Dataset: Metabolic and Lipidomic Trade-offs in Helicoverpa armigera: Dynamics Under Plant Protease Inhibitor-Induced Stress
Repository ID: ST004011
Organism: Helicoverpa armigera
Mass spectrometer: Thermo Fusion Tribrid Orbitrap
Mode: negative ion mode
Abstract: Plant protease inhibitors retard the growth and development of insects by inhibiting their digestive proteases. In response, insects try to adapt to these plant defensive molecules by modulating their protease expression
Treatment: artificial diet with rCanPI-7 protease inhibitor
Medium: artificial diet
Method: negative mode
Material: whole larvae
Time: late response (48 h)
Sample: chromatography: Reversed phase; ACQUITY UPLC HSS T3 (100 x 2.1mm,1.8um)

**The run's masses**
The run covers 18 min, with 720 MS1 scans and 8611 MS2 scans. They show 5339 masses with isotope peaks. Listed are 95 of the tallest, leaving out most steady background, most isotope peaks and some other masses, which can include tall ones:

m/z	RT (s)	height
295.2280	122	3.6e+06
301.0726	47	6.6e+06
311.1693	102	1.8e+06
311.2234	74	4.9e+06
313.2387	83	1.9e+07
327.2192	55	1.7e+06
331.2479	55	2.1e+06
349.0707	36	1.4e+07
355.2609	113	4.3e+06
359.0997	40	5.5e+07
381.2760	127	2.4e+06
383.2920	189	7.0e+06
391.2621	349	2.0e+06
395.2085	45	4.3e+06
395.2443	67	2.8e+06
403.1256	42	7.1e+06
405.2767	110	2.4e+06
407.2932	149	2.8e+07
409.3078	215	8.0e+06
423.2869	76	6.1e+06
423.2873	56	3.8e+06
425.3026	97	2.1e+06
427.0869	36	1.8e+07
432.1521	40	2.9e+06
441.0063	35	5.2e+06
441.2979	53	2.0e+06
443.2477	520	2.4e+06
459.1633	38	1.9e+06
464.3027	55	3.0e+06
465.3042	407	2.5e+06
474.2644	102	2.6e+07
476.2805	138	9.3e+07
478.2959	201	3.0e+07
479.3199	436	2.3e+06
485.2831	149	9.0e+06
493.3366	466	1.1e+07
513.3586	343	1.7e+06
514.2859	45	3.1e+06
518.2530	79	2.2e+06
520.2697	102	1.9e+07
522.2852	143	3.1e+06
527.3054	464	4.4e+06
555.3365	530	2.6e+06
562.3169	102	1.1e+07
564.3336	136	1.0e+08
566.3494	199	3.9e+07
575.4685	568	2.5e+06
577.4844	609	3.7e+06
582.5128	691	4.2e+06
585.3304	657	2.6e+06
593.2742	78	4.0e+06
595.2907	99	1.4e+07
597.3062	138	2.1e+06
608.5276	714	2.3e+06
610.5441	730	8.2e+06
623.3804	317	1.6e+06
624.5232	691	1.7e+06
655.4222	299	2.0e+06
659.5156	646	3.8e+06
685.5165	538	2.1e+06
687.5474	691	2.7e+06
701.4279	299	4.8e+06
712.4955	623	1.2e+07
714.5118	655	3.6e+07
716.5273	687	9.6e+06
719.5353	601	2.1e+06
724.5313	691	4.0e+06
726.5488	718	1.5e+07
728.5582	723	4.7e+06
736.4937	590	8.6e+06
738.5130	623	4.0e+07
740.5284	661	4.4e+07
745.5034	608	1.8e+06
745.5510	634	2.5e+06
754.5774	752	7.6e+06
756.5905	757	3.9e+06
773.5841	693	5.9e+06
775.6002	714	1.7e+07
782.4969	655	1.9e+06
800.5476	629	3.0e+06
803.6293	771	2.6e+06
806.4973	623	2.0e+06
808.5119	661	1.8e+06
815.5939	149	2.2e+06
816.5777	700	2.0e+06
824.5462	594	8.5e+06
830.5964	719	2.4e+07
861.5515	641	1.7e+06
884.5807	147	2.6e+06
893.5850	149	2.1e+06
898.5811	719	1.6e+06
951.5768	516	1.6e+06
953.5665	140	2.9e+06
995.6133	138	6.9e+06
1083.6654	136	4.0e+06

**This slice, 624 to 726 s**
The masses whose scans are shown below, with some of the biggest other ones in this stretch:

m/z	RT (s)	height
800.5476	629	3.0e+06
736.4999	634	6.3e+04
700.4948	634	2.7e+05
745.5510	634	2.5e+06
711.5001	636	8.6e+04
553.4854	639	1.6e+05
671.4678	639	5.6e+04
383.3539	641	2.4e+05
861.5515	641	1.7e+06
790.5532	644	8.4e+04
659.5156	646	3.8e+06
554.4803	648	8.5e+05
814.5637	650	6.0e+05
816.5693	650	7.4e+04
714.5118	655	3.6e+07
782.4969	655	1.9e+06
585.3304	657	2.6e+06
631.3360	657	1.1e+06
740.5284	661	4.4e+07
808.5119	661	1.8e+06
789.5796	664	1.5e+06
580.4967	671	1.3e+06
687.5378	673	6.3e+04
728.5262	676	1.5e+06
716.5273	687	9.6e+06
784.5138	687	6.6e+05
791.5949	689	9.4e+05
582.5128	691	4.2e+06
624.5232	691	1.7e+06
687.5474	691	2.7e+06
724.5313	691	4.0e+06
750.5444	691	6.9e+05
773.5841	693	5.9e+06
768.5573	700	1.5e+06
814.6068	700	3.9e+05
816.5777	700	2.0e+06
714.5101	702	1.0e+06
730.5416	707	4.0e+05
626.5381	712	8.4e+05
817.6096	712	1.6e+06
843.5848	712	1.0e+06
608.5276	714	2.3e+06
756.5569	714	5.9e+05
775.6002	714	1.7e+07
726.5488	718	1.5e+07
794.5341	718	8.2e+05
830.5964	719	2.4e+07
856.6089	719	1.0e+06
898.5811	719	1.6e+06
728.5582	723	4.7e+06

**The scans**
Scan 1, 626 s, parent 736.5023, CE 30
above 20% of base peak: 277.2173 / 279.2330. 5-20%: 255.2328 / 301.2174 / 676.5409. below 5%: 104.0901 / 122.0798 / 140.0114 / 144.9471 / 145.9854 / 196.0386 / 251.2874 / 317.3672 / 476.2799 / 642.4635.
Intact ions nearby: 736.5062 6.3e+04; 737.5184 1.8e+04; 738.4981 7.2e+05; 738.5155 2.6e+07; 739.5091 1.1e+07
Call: Ranked ion formulas (unconfirmed): C39H76ClNO7P-, score 0.13.

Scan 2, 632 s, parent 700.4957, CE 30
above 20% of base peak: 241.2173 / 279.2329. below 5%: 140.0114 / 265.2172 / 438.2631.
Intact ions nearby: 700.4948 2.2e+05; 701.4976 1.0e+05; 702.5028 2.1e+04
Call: phosphatidylethanolamine; PE 15:0_18:2; C38H72NO8P; [M-H]-.
Fragment ions:
m/z 241.2173 C15H29O2-
m/z 279.2329 C18H31O2-
m/z 438.2631 C20H41NO7P-

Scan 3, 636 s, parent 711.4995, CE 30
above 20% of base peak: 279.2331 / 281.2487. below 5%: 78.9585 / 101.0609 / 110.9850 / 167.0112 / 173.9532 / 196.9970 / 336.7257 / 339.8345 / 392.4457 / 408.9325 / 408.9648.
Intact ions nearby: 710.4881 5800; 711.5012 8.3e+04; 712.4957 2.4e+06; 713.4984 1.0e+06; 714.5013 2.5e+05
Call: C40H72O8P-; most likely C40H73O8P as [M-H]-. No structure assigned. Likely class: Glycerophospholipids.
Fragment ions:
m/z 279.2331 C18H31O2-
m/z 281.2487 C18H33O2-
Chance of each structure for C40H73O8P [M-H]-:
0.10 CCCCCC=CCC=CCCCCCCCC(=O)OCC(COP(=O)(O)OC)OC(=O)CCCCCCCC=CCCCCCCCC (in silico)
0.04 CCCCCC=CCC=CCCCCCCCCCC(=O)OC(COC(=O)CCCCCCCC=CCCCCCC)COP(=O)(O)OC
0.03 CCCCCC=CCC=CCCCCCCCC(=O)OC(COC(=O)CCCCCCCC=CCCCCCCC)COP(=O)(O)OCC
0.83 not listed

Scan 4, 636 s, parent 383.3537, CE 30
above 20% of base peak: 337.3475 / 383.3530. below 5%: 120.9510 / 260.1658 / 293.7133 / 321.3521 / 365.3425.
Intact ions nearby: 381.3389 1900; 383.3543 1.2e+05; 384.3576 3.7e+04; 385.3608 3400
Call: Composition C24H47O3-; not identified further.
Fragment ions:
m/z 337.3475 C23H45O- (CH2O2 lost)
m/z 383.3530 C24H47O3- (precursor)

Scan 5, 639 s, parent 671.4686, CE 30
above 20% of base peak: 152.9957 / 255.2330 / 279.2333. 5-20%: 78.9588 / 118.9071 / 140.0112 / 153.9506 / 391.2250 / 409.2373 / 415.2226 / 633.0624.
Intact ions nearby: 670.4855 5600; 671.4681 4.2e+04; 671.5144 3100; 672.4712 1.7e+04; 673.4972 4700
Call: Level 3: PA 16:0_18:2 | C37H69O8P | [M-H]-. Chain lengths come from the fragments; sn-positions and double-bond positions are open.
Fragment ions:
m/z 78.9588 O3P-
m/z 152.9957 C3H6O5P-
m/z 255.2330 C16H31O2-
m/z 279.2333 C18H31O2-
m/z 391.2250 C19H36O6P-
m/z 409.2373 C19H38O7P-
m/z 415.2226 C21H36O6P-

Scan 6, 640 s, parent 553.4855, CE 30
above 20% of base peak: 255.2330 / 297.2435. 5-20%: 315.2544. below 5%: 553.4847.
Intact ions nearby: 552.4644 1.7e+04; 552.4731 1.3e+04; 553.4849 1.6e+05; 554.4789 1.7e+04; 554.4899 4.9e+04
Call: Composition C34H65O5-; not identified further.
Fragment ions:
m/z 255.2330 C16H31O2-
m/z 297.2435 C18H33O3-
m/z 315.2544 C18H35O4-
m/z 553.4847 C34H65O5- (precursor)

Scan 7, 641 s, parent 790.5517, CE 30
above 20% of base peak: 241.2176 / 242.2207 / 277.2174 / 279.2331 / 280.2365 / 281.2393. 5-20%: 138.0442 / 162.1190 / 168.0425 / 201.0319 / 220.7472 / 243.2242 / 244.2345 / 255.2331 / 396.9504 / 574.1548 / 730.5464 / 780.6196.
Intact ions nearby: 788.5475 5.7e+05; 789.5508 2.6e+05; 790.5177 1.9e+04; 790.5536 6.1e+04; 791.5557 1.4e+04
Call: Ion formula probably C42H79NO10P-.

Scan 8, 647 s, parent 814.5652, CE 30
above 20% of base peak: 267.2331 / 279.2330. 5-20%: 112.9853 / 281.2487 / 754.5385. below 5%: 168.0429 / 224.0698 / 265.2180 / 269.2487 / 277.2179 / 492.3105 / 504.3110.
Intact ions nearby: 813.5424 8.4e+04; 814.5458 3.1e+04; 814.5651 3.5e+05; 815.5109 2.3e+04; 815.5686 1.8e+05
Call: [M+HCOO]- of PC 17:1_18:2, C43H80NO8P (rule-based lipid annotation).
Fragment ions:
m/z 224.0698 C7H15NO5P-
m/z 267.2331 C17H31O2-
m/z 277.2179 C18H29O2-
m/z 279.2330 C18H31O2-
m/z 281.2487 C18H33O2-
m/z 754.5385 C42H77NO8P- (C2H4O2 lost)

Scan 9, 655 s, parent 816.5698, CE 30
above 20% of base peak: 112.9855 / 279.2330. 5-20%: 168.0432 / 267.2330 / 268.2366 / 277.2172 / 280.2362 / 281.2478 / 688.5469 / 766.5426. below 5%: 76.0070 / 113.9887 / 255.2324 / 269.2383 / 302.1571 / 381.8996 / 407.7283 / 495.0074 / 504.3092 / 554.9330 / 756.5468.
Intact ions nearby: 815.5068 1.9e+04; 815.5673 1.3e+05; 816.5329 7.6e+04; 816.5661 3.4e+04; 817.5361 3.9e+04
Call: Ion formula probably C44H81NO10P-. The spectrum may be mixed.

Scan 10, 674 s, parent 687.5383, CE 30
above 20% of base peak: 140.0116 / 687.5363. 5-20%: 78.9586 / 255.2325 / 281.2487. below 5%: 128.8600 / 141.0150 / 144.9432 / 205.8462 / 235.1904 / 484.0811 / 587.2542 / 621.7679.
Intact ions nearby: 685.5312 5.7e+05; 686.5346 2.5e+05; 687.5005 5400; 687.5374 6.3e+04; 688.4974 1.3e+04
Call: Reads as inorganic or metal-containing ion. This scan alone may not settle the call.

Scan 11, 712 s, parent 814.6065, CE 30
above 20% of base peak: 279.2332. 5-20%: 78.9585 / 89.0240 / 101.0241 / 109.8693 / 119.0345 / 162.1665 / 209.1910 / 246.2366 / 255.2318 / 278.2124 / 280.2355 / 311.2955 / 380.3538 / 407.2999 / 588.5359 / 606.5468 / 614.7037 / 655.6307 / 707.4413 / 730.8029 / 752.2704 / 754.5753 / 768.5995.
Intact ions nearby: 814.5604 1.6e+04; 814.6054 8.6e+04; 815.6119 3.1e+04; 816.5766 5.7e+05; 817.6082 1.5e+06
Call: Composition C45H84NO11-; not identified further. Likely class: Sphingolipids.
Fragment ions:
m/z 89.0240 C3H5O3-
m/z 101.0241 C4H5O3-
m/z 119.0345 C4H7O4-
m/z 209.1910 C14H25O-
m/z 255.2318 C16H31O2-
m/z 278.2124 C17H28NO2-
m/z 279.2332 C18H31O2-
m/z 311.2955 C20H39O2-
m/z 380.3538 C24H46NO2-
m/z 407.2999 C21H43O7-
m/z 588.5359 C38H70NO3-
m/z 606.5468 C38H72NO4-
m/z 768.5995 C44H82NO9- (CH2O2 lost)

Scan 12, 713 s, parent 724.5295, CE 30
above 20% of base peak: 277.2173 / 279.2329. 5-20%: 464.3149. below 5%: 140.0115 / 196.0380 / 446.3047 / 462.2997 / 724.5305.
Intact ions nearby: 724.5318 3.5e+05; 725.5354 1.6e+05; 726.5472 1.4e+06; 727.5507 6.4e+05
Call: [M-H]- of PE O-36:4, C41H76NO7P.
Fragment ions:
m/z 277.2173 C18H29O2-
m/z 279.2329 C18H31O2-
m/z 462.2997 C23H45NO6P-
m/z 464.3149 C23H47NO6P-
m/z 724.5305 C41H75NO7P- (precursor)

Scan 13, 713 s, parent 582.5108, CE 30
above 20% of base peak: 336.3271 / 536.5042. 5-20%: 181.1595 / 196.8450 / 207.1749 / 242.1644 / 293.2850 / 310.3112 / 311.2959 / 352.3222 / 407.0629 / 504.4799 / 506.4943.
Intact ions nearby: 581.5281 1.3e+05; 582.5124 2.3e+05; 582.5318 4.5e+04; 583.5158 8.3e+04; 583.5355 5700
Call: Composition C35H68NO5-; not identified further. Likely class: Sphingolipids.
Fragment ions:
m/z 181.1595 C12H21O-
m/z 207.1749 C14H23O-
m/z 293.2850 C20H37O-
m/z 310.3112 C20H40NO-
m/z 311.2959 C20H39O2-
m/z 336.3271 C22H42NO-
m/z 352.3222 C22H42NO2-
m/z 504.4799 C33H62NO2- (C2H6O3 lost)
m/z 506.4943 C33H64NO2- (C2H4O3 lost)
m/z 536.5042 C34H66NO3- (CH2O2 lost)

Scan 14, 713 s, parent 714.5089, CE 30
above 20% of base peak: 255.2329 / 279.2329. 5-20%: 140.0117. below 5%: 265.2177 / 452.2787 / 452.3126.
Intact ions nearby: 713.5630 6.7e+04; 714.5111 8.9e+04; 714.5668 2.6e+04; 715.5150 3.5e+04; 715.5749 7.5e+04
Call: The fragments point to phosphatidylethanolamine: PE 16:0_18:2, C39H74NO8P, [M-H]-. Double-bond positions are not determined.
Fragment ions:
m/z 140.0117 C2H7NO4P-
m/z 255.2329 C16H31O2-
m/z 279.2329 C18H31O2-

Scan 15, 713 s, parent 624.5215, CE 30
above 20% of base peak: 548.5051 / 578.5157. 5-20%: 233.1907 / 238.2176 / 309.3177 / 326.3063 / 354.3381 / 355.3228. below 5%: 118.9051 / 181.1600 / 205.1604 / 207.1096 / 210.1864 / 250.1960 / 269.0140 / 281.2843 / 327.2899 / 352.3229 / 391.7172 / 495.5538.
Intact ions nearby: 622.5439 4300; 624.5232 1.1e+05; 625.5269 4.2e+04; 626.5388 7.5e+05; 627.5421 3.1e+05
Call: Composition C37H70NO6-; not identified further. Likely class: Fatty Acyls.
Fragment ions:
m/z 205.1604 C14H21O-
m/z 210.1864 C13H24NO-
m/z 233.1907 C16H25O-
m/z 238.2176 C15H28NO-
m/z 309.3177 C21H41O-
m/z 326.3063 C20H40NO2-
m/z 327.2899 C20H39O3-
m/z 354.3381 C22H44NO2-
m/z 355.3228 C22H43O3-
m/z 548.5051 C35H66NO3- (C2H4O3 lost)
m/z 578.5157 C36H68NO4- (CH2O2 lost)

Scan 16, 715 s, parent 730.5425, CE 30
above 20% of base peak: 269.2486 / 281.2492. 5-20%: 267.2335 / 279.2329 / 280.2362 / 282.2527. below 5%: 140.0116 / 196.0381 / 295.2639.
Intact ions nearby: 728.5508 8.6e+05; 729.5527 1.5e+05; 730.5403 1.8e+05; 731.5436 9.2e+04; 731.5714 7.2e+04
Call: Lipid: PE 17:0_18:1 (C40H78NO8P, [M-H]-).
Fragment ions:
m/z 140.0116 C2H7NO4P-
m/z 267.2335 C17H31O2-
m/z 269.2486 C17H33O2-
m/z 279.2329 C18H31O2-
m/z 281.2492 C18H33O2-

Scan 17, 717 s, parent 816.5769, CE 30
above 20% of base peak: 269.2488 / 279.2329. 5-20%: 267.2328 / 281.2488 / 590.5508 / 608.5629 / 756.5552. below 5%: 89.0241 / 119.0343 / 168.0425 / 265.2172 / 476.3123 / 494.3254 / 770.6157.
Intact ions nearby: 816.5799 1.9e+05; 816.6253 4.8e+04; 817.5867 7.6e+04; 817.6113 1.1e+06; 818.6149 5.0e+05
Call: The fragments point to phosphatidylcholine: PC 17:0_18:2, C43H82NO8P, [M+HCOO]-.
Fragment ions:
m/z 267.2328 C17H31O2-
m/z 269.2488 C17H33O2-
m/z 279.2329 C18H31O2-
m/z 281.2488 C18H33O2-
m/z 494.3254 C24H49NO7P-
m/z 590.5508 C38H72NO3-
m/z 608.5629 C38H74NO4-
m/z 756.5552 C42H79NO8P- (C2H4O2 lost)

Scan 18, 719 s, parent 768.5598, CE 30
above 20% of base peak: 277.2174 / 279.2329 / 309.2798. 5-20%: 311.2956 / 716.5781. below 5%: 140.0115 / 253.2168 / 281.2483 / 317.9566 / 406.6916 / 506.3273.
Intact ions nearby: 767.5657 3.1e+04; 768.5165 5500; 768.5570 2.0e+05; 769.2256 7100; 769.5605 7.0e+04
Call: PE 38:3, C43H80NO8P, [M-H]-; phosphatidylethanolamine by its class-specific fragments.
Fragment ions:
m/z 277.2174 C18H29O2-
m/z 279.2329 C18H31O2-
m/z 281.2483 C18H33O2-
m/z 309.2798 C20H37O2-
m/z 311.2956 C20H39O2-

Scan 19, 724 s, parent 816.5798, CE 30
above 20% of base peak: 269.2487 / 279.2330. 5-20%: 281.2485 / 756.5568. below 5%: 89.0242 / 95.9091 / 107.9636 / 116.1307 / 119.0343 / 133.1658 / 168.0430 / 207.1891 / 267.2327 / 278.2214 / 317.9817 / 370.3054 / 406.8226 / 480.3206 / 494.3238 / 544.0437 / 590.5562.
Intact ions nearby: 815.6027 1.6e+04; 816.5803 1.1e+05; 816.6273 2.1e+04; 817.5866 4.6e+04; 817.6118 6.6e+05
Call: PC 17:0_18:2, C43H82NO8P, [M+HCOO]-; phosphatidylcholine by its class-specific fragments.
Fragment ions:
m/z 89.0242 C3H5O3-
m/z 168.0430 C4H11NO4P-
m/z 267.2327 C17H31O2-
m/z 269.2487 C17H33O2-
m/z 279.2330 C18H31O2-
m/z 281.2485 C18H33O2-
m/z 494.3238 C24H49NO7P-
m/z 756.5568 C42H79NO8P- (C2H4O2 lost)

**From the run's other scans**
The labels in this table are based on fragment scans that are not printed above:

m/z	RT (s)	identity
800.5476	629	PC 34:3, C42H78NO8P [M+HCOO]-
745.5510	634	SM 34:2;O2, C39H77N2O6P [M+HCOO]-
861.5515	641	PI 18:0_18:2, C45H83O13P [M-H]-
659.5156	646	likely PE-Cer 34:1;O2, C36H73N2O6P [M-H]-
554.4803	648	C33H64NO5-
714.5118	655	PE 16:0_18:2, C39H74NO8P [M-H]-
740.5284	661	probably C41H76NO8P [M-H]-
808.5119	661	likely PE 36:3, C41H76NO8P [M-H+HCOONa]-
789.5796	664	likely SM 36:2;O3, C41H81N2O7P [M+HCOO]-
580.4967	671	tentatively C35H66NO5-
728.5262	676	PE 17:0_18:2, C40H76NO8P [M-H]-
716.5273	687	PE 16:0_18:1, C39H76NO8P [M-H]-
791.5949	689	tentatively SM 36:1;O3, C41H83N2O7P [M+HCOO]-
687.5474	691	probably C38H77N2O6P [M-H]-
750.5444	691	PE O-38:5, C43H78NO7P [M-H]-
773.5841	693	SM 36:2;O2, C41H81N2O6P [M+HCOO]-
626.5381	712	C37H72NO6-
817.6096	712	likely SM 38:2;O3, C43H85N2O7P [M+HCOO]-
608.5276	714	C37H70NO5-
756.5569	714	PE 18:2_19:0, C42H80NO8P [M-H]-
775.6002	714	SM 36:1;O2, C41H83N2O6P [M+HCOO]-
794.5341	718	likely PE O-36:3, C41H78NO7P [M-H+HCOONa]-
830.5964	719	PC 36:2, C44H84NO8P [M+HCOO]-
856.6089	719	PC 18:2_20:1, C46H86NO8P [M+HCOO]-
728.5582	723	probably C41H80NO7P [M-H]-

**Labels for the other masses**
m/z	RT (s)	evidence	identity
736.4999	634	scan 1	unknown
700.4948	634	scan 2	PE 15:0_18:2, C38H72NO8P [M-H]-
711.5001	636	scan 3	probably C40H73O8P [M-H]-
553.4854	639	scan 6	C34H65O5-
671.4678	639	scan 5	PA 16:0_18:2, C37H69O8P [M-H]-
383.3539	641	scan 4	C24H47O3-
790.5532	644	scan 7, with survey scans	probably an isotope peak of 788.5471
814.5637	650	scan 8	PC 17:1_18:2, C43H80NO8P [M+HCOO]-
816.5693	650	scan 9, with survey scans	probably an isotope peak of 814.5637
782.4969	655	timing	probably [M-H+HCOONa]- of the molecule that gives 714.5118 (PE 16:0_18:2)
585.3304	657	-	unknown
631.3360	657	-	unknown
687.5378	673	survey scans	probably an isotope peak of 685.5315
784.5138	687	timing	probably [M-H+HCOONa]- of the molecule that gives 716.5273 (PE 16:0_18:1)
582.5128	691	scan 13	C35H68NO5-
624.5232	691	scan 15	C37H70NO6-
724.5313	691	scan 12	PE O-36:4, C41H76NO7P [M-H]-
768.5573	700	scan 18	PE 38:3, C43H80NO8P [M-H]-
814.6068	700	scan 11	C45H84NO11-
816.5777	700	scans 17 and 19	PC 17:0_18:2, C43H82NO8P [M+HCOO]-
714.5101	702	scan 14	PE 16:0_18:2, C39H74NO8P [M-H]-
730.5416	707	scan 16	PE 17:0_18:1, C40H78NO8P [M-H]-
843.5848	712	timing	probably [M+HCOO+HCOONa]- of the molecule that gives 775.6002 (SM 36:1;O2)
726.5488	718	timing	probably [M-H]- of the molecule that gives 794.5341 (likely PE O-36:3)
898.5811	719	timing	probably [M+HCOO+HCOONa]- of the molecule that gives 830.5964 (PC 36:2)

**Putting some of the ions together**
- At 655 s, 2 masses probably come from one molecule, PE 16:0_18:2 (C39H74NO8P): 714.5118 [M-H]- and 782.4969 [M-H+HCOONa]-.
- At 687 s, 2 masses probably come from one molecule, PE 16:0_18:1 (C39H76NO8P): 716.5273 [M-H]- and 784.5138 [M-H+HCOONa]-.
- At 714 s, 2 masses probably come from one molecule, SM 36:1;O2 (C41H83N2O6P): 775.6002 [M+HCOO]- and 843.5848 [M+HCOO+HCOONa]-.
- At 718 s, 2 masses probably come from one molecule, likely PE O-36:3 (C41H78NO7P): 794.5341 [M-H+HCOONa]- and 726.5488 [M-H]-.
- At 719 s, 2 masses probably come from one molecule, PC 36:2 (C44H84NO8P): 830.5964 [M+HCOO]- and 898.5811 [M+HCOO+HCOONa]-.